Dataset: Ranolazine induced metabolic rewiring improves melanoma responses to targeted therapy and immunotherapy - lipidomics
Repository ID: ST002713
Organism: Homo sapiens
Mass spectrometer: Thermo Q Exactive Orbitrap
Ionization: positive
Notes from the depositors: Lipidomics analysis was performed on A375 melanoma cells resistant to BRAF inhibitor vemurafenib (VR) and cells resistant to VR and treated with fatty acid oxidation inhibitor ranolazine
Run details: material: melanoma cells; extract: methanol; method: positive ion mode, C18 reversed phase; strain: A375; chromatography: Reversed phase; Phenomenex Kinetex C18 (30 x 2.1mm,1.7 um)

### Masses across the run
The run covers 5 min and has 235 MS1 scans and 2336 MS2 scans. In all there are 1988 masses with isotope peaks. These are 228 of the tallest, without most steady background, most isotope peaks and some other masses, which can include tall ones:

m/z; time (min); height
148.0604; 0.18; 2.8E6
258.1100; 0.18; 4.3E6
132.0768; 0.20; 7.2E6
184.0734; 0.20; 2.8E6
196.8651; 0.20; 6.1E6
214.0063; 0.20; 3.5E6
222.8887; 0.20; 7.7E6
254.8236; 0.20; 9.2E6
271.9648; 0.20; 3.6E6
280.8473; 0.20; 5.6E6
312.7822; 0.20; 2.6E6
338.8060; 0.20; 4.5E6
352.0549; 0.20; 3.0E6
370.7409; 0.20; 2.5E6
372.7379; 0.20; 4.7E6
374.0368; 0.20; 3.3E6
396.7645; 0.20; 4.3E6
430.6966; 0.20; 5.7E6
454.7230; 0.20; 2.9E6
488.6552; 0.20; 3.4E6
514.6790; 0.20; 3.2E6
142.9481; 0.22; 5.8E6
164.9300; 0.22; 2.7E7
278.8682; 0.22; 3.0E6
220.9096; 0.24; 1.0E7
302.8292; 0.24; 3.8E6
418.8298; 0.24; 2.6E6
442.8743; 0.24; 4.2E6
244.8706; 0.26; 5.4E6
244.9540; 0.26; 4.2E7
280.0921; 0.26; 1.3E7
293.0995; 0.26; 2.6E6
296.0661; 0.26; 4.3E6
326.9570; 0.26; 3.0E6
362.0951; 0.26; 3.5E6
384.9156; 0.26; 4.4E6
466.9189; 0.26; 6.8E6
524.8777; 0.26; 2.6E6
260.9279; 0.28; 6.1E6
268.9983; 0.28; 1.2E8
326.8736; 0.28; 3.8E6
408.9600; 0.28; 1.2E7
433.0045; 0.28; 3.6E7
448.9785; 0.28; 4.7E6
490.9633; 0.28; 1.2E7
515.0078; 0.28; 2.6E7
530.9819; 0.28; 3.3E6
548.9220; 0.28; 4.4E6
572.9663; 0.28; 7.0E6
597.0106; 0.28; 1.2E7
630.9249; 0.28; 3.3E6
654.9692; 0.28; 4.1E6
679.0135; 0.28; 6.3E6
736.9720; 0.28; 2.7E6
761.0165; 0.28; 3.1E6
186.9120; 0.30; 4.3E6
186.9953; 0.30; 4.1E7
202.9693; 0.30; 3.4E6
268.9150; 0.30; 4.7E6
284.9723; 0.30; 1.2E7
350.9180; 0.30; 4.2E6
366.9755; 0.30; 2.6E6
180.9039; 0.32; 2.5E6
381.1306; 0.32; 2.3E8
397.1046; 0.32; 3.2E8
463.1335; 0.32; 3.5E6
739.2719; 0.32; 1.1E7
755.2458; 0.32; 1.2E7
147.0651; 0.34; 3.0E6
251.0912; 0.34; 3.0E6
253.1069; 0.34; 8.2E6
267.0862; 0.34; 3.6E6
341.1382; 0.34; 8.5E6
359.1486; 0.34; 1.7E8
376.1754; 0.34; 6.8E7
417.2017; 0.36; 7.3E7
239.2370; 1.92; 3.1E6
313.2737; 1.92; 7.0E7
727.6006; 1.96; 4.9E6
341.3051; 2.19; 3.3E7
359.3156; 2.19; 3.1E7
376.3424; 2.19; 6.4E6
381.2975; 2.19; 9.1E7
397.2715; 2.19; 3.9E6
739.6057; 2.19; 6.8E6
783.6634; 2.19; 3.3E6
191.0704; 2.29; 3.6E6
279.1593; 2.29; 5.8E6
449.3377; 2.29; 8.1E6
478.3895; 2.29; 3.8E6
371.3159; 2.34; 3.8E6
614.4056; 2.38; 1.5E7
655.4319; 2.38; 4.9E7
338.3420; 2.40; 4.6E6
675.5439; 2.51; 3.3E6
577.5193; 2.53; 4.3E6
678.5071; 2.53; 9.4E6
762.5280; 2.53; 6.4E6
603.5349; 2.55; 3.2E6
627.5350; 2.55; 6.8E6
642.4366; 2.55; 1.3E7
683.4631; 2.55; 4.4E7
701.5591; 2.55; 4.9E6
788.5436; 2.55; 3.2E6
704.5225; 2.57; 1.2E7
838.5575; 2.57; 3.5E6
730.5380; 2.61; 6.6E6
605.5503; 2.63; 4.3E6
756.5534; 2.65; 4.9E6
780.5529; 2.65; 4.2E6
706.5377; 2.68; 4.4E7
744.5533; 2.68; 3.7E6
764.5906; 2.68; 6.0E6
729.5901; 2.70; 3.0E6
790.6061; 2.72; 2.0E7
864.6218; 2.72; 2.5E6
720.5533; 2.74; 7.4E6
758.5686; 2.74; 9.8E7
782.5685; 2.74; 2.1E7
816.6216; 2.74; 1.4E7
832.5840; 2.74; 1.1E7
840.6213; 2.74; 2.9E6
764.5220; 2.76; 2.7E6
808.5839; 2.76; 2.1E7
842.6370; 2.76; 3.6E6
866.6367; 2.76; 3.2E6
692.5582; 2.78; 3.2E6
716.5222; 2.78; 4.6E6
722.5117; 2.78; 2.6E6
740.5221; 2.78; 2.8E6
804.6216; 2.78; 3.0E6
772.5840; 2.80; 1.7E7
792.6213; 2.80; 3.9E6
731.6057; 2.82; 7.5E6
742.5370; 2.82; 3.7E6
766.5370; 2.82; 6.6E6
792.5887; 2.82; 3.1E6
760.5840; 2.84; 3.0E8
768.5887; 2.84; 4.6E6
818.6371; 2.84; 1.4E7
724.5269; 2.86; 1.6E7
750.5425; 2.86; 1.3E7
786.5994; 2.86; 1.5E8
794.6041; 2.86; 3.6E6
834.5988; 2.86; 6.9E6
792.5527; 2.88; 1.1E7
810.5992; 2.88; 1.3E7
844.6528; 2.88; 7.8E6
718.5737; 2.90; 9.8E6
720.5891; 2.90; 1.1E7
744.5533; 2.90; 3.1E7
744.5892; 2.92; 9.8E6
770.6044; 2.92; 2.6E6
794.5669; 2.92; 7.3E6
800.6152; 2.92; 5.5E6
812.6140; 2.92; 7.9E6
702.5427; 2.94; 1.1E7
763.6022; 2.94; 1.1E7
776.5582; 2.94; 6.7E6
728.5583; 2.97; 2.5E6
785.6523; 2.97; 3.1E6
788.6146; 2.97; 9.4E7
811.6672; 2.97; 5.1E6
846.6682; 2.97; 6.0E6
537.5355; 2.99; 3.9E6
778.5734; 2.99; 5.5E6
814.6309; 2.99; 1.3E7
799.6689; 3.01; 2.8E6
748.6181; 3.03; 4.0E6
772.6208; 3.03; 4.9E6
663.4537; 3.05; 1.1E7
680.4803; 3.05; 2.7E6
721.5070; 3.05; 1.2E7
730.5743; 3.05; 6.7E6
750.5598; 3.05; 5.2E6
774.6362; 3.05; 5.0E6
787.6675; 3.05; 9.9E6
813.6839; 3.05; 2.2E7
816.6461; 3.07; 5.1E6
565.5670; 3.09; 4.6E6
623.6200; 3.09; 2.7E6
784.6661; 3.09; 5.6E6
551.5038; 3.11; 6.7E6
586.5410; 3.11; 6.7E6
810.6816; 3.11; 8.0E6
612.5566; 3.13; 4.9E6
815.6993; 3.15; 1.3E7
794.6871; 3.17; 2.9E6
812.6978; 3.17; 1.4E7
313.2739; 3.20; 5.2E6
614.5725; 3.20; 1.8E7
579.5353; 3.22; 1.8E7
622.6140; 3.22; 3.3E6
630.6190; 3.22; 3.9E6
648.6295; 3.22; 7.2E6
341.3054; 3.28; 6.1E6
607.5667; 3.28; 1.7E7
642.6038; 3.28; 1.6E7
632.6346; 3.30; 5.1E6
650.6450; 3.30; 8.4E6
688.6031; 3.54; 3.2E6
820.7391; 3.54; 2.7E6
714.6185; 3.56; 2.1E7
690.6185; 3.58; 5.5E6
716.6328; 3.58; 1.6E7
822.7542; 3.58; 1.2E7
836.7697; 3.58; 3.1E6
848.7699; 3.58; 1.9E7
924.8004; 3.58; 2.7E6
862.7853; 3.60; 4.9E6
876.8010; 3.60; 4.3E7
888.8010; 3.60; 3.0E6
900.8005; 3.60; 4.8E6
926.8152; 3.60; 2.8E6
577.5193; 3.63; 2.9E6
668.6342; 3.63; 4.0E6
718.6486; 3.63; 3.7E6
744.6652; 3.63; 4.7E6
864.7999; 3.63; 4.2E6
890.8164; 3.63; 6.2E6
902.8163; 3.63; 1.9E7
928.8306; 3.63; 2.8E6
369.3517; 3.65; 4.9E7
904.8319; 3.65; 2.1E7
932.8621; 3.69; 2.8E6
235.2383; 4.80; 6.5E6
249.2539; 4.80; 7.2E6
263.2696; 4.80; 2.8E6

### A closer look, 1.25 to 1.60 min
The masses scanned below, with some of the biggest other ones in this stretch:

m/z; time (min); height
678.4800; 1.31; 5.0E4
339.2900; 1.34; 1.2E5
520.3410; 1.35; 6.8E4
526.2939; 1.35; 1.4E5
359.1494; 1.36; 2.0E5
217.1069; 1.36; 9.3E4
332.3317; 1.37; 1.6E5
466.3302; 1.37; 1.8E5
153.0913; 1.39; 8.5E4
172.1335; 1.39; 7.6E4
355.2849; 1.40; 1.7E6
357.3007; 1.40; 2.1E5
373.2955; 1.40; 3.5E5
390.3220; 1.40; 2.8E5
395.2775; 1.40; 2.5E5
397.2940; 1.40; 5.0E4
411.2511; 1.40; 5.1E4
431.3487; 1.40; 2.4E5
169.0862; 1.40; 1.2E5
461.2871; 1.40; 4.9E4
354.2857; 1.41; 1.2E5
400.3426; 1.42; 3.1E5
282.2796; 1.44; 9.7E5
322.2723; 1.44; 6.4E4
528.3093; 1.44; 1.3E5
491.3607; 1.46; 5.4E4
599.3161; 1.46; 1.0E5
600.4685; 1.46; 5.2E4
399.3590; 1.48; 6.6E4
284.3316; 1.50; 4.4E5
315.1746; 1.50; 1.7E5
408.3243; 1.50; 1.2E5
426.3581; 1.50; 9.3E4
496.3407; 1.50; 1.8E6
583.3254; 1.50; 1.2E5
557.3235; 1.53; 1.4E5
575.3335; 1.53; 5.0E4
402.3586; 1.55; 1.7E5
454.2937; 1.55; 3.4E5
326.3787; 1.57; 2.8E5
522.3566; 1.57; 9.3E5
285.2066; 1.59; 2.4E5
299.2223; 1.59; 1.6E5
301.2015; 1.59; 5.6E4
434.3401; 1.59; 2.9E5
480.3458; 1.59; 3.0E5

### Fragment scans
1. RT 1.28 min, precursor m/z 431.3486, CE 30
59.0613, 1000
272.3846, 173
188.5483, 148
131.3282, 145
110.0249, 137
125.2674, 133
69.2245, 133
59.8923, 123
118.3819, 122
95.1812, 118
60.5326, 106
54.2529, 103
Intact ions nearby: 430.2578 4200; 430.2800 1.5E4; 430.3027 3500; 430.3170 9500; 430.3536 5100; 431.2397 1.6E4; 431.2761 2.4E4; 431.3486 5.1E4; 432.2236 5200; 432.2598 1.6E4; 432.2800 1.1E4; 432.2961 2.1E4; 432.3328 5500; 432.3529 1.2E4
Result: Tentative composition C23H47N2O5+. Another ion of the same compound would help confirm this. Much of the strong signal is not assigned to this ion.

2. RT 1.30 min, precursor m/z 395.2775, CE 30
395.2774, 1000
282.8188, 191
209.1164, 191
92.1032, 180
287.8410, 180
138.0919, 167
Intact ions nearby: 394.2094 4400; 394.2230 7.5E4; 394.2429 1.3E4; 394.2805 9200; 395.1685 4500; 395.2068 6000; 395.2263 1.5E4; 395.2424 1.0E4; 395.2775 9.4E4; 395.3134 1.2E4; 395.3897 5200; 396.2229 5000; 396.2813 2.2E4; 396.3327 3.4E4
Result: Tentative composition C21H40NaO5+. Another ion of the same compound would help confirm this.

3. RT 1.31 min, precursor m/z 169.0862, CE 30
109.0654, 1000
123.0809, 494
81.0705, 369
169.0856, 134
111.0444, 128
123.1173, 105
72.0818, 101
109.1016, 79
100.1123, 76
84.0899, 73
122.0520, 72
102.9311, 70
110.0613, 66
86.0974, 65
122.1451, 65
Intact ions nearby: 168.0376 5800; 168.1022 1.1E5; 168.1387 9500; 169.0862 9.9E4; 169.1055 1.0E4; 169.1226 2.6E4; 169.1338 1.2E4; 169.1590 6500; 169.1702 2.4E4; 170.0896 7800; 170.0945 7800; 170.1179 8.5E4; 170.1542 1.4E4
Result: C9H13O3+; most likely C9H12O3 as [M+H]+. No structure assigned.
Candidates for C9H12O3 [M+H]+, with the chance of each:
- 3-methyl-2-(3-oxobutyl)-2H-furan-5-one, CC(=O)CCC1OC(=O)C=C1C 0.40
- 3,5-dimethyl-5-(2-oxopropyl)furan-2-one, CC(=O)CC1(C)C=C(C)C(=O)O1 0.10
- CC(=O)CCC1=C(C)COC1=O (in silico) 0.05
- something else 0.45
Peak assignments:
- m/z 169.0856 C9H13O3+ (precursor)
- m/z 123.0809 C8H11O+
- m/z 111.0444 C6H7O2+
- m/z 109.0654 C7H9O+
- m/z 81.0705 C6H9+

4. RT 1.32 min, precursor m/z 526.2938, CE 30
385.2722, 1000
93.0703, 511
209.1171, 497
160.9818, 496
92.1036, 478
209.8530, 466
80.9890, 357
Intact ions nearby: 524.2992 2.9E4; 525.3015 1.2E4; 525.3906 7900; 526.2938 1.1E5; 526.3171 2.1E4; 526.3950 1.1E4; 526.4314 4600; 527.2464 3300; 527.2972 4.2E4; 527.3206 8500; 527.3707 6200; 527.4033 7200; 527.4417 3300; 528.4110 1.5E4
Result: Tentative composition C27H45NO7P+.

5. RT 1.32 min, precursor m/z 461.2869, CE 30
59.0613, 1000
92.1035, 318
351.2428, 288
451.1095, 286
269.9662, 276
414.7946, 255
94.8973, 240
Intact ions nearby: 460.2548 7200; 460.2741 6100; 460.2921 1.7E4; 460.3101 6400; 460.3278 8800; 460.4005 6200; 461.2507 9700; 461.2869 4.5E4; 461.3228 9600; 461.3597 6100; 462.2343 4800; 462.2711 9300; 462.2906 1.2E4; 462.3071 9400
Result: Tentative composition C22H46KO7+. Another ion of the same compound would help confirm this. Much of the strong signal is not assigned to this ion.

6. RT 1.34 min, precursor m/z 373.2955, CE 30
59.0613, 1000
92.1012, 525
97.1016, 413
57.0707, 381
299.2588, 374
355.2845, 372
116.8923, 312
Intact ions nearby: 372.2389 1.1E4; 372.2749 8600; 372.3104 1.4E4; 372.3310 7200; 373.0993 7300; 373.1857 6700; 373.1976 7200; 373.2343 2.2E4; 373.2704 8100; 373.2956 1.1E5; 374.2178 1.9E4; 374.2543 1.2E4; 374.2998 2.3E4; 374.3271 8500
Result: Comes out with scan 2, and together they fit one molecule, C21H40O5, as [M+Na]+ there and [M+H]+ here. The ion is then C21H41O5+.

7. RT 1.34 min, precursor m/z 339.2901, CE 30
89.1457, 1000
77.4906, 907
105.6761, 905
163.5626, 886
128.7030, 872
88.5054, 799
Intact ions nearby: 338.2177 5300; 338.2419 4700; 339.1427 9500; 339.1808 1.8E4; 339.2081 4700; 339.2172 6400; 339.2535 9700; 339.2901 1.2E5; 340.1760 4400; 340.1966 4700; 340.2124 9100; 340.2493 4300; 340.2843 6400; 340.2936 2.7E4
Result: Ion formula C21H39O3+; adduct and structure open. This scan alone may not settle the call. Much of the strong signal is not assigned to this ion.

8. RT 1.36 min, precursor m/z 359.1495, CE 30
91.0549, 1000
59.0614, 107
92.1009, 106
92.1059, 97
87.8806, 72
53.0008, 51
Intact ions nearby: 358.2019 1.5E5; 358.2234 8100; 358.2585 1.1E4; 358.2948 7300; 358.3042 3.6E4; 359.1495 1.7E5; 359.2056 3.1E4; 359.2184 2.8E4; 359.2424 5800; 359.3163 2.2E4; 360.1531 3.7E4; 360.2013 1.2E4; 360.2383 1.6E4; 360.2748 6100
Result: Tentative composition C20H23O6+. This scan alone may not settle the call.
Peak assignments:
- m/z 91.0549 C7H7+

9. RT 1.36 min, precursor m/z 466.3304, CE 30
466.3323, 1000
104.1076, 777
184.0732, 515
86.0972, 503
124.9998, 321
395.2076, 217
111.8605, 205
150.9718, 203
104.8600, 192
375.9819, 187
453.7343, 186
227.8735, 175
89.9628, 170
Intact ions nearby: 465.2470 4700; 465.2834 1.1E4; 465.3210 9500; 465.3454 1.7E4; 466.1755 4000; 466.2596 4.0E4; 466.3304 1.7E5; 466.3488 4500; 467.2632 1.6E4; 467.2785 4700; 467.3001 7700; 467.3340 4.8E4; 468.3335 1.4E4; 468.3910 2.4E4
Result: Tentatively the lipid LPC O-15:1 (C23H48NO6P, [M+H]+).

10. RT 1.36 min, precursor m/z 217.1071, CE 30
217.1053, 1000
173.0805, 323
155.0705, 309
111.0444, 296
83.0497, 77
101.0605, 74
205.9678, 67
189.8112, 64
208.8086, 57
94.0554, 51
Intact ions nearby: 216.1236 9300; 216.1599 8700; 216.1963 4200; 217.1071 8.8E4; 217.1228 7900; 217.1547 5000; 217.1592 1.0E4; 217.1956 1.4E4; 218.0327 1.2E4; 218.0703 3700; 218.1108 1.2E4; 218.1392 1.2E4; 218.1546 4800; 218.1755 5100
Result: Small ions: 111.0444 C6H7O2+, 101.0605 C5H9O2+, 83.0497 C5H7O+.

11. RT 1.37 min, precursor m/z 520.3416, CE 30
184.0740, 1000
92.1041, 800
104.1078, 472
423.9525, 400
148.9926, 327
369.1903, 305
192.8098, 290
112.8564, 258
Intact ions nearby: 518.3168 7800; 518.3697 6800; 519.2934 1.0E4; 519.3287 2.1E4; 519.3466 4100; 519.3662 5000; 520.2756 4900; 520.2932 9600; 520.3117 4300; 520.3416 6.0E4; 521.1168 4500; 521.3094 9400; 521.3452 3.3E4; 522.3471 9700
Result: LPC 18:2, C26H50NO7P, [M+H]+; lysophosphatidylcholine by its class-specific fragments.
Peak assignments:
- m/z 184.0740 C5H15NO4P+
- m/z 104.1078 C5H14NO+

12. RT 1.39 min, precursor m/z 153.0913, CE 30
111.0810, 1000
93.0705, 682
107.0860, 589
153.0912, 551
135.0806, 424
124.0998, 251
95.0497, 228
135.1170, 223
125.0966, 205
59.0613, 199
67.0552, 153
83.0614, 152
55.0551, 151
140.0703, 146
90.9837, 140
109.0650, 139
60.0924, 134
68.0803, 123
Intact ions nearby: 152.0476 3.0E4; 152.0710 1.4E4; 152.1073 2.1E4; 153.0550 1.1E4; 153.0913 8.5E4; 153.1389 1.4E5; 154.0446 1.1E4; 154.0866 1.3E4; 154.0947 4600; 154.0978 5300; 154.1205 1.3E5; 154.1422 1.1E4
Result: Ion formula C9H13O2+; adduct and structure open.
Peak assignments:
- m/z 153.0912 C9H13O2+ (precursor)
- m/z 135.0806 C9H11O+
- m/z 125.0966 C8H13O+
- m/z 111.0810 C7H11O+
- m/z 109.0650 C7H9O+
- m/z 107.0860 C8H11+
- m/z 95.0497 C6H7O+
- m/z 93.0705 C7H9+
- m/z 67.0552 C5H7+
- m/z 55.0551 C4H7+

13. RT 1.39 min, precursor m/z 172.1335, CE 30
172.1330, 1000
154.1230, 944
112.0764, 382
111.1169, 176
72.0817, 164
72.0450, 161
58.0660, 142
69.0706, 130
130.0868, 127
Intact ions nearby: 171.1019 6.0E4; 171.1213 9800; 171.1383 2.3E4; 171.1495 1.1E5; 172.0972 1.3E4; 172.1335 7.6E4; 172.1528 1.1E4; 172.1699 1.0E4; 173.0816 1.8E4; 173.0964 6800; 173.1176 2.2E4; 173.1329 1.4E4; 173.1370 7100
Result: Ion formula C9H18NO2+; adduct and structure open.
Peak assignments:
- m/z 172.1330 C9H18NO2+ (precursor)
- m/z 154.1230 C9H16NO+
- m/z 130.0868 C6H12NO2+
- m/z 112.0764 C6H10NO+
- m/z 111.1169 C8H15+
- m/z 72.0817 C4H10N+
- m/z 72.0450 C3H6NO+
- m/z 69.0706 C5H9+
- m/z 58.0660 C3H8N+

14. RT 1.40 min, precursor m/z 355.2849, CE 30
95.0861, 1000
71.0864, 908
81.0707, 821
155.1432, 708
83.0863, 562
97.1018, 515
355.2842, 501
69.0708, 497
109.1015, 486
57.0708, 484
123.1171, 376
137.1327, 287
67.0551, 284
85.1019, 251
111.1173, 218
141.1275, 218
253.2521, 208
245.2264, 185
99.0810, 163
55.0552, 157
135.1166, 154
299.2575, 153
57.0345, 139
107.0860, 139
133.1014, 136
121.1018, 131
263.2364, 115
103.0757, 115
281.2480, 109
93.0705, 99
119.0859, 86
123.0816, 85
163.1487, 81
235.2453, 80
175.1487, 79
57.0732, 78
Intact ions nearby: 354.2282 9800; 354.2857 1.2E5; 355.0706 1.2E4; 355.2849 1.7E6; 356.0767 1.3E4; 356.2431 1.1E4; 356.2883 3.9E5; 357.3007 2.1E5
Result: Ion formula C21H39O4+; adduct and structure open.
Peak assignments:
- m/z 355.2842 C21H39O4+ (precursor)
- m/z 281.2480 C18H33O2+
- m/z 175.1487 C13H19+
- m/z 163.1487 C12H19+
- m/z 155.1432 C10H19O+
- m/z 141.1275 C9H17O+
- m/z 137.1327 C10H17+
- m/z 133.1014 C10H13+
- m/z 123.1171 C9H15+
- m/z 123.0816 C8H11O+
- m/z 121.1018 C9H13+
- m/z 119.0859 C9H11+
- m/z 111.1173 C8H15+
- m/z 109.1015 C8H13+
- m/z 107.0860 C8H11+
- m/z 103.0757 C5H11O2+
- m/z 99.0810 C6H11O+
- m/z 97.1018 C7H13+
- m/z 95.0861 C7H11+
- m/z 93.0705 C7H9+
- m/z 85.1019 C6H13+
- m/z 83.0863 C6H11+
- m/z 81.0707 C6H9+
- m/z 71.0864 C5H11+
- m/z 69.0708 C5H9+
- m/z 67.0551 C5H7+
- m/z 57.0708 C4H9+
- m/z 57.0345 C3H5O+
- m/z 55.0552 C4H7+

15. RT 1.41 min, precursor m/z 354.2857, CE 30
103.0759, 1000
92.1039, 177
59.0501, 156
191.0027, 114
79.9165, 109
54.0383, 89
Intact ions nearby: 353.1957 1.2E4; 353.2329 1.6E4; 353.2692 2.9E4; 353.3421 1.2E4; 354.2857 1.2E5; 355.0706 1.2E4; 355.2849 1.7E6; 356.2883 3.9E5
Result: Tentative composition C17H40NO6+. Likely class: Organooxygen compounds.
Candidates for C17H36O6 [M+NH4]+, with the chance of each:
- CCCCCCOCCOCCOCCOCCOCCOC 0.16
- 1,7-bis[2-(2-methoxyethoxy)ethoxy]heptane, COCCOCCOCCCCCCCOCCOCCOC 0.03
- something else 0.81
Peak assignments:
- m/z 103.0759 C5H11O2+
- m/z 59.0501 C3H7O+

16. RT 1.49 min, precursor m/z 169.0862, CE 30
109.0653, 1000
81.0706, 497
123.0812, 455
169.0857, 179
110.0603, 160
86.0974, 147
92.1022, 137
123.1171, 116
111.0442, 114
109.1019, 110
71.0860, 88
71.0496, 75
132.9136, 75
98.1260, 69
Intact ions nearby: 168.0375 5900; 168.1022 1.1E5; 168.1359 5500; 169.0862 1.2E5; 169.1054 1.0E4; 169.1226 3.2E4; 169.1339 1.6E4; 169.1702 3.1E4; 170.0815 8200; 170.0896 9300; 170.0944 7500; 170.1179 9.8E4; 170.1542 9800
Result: Neutral losses: CH2O2 to 123.0812, C2H4O2 to 109.0653. Small ions: 123.0812 C8H11O+, 109.1019 C8H13+, 109.0653 C7H9O+, 81.0706 C6H9+, 71.0860 C5H11+, 71.0496 C4H7O+.

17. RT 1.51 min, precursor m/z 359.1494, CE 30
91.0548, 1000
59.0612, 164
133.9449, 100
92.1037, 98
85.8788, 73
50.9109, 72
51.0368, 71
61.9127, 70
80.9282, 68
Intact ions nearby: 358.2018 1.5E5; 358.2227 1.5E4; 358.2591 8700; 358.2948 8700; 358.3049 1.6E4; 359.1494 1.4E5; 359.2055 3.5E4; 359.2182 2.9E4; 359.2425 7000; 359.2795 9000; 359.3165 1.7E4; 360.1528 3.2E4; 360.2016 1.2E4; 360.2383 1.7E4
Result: Tentative composition C20H23O6+.
Peak assignments:
- m/z 91.0548 C7H7+

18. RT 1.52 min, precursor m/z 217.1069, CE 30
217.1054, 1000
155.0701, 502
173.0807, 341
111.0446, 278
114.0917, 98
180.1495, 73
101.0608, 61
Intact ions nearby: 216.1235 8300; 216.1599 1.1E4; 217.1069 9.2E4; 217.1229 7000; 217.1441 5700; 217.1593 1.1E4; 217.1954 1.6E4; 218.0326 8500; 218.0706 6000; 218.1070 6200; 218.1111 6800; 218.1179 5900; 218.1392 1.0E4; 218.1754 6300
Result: Small ions: 114.0917 C6H12NO+, 111.0446 C6H7O2+, 101.0608 C5H9O2+.

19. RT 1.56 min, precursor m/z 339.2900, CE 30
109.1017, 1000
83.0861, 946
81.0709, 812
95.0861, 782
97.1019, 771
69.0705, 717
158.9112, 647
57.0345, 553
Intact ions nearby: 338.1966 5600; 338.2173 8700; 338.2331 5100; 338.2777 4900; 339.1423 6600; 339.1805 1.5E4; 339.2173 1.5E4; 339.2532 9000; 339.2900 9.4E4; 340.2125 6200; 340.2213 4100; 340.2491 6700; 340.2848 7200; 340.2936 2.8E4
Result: Ion formula C21H39O3+; adduct and structure open.
Peak assignments:
- m/z 109.1017 C8H13+
- m/z 97.1019 C7H13+
- m/z 95.0861 C7H11+
- m/z 83.0861 C6H11+
- m/z 81.0709 C6H9+
- m/z 69.0705 C5H9+
- m/z 57.0345 C3H5O+

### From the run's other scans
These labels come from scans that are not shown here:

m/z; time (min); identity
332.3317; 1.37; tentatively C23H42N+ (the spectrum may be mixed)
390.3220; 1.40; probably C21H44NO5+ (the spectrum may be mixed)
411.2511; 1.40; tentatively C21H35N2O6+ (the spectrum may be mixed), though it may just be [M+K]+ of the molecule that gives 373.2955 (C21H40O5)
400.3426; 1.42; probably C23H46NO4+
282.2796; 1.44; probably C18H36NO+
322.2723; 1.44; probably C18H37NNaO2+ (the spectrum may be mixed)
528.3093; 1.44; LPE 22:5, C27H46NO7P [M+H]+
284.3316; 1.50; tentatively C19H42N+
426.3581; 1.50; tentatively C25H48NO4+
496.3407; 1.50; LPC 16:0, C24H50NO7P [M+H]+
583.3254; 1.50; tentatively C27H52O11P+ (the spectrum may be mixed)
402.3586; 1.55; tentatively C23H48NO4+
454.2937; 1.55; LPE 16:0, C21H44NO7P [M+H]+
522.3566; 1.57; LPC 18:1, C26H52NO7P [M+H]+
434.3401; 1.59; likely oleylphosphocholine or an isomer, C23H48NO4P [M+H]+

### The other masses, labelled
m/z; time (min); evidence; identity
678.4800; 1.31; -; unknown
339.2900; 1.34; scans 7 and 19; probably C21H39O3+ (the spectrum may be mixed)
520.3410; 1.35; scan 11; LPC 18:2, C26H50NO7P [M+H]+
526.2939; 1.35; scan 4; tentatively C27H45NO7P+
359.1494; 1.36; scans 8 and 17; tentatively C20H23O6+
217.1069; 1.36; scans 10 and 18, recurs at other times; unknown (perhaps background, or a peak's tail)
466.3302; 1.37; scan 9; tentatively LPC O-15:1, C23H48NO6P [M+H]+
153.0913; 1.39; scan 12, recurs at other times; C9H13O2+ (perhaps background, or a peak's tail)
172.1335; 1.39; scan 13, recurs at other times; C9H18NO2+ (perhaps background, or a peak's tail)
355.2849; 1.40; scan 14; C21H39O4+
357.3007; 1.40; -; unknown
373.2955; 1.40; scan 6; probably C21H41O5+ (the spectrum may be mixed), which with 395.2775 fits [M+H]+ of C21H40O5
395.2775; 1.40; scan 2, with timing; probably [M+Na]+ of the molecule that gives 373.2955 (C21H40O5)
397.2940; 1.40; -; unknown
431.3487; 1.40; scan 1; tentatively C23H47N2O5+ (the spectrum may be mixed)
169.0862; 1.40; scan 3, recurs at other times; probably C9H12O3 [M+H]+ (perhaps background, or a peak's tail)
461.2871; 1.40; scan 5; tentatively C22H46KO7+ (the spectrum may be mixed)
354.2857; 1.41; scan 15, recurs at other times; tentatively C17H40NO6+ (perhaps background, or a peak's tail)
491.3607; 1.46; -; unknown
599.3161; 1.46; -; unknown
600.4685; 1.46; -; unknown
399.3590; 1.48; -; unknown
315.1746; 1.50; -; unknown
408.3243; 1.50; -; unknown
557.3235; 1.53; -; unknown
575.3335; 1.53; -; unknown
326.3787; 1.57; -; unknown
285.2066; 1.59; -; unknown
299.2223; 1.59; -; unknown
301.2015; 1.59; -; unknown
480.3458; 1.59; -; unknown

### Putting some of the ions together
- At 1.40 min, 2 masses probably come from one molecule, C21H40O5: 373.2955 [M+H]+ and 395.2775 [M+Na]+.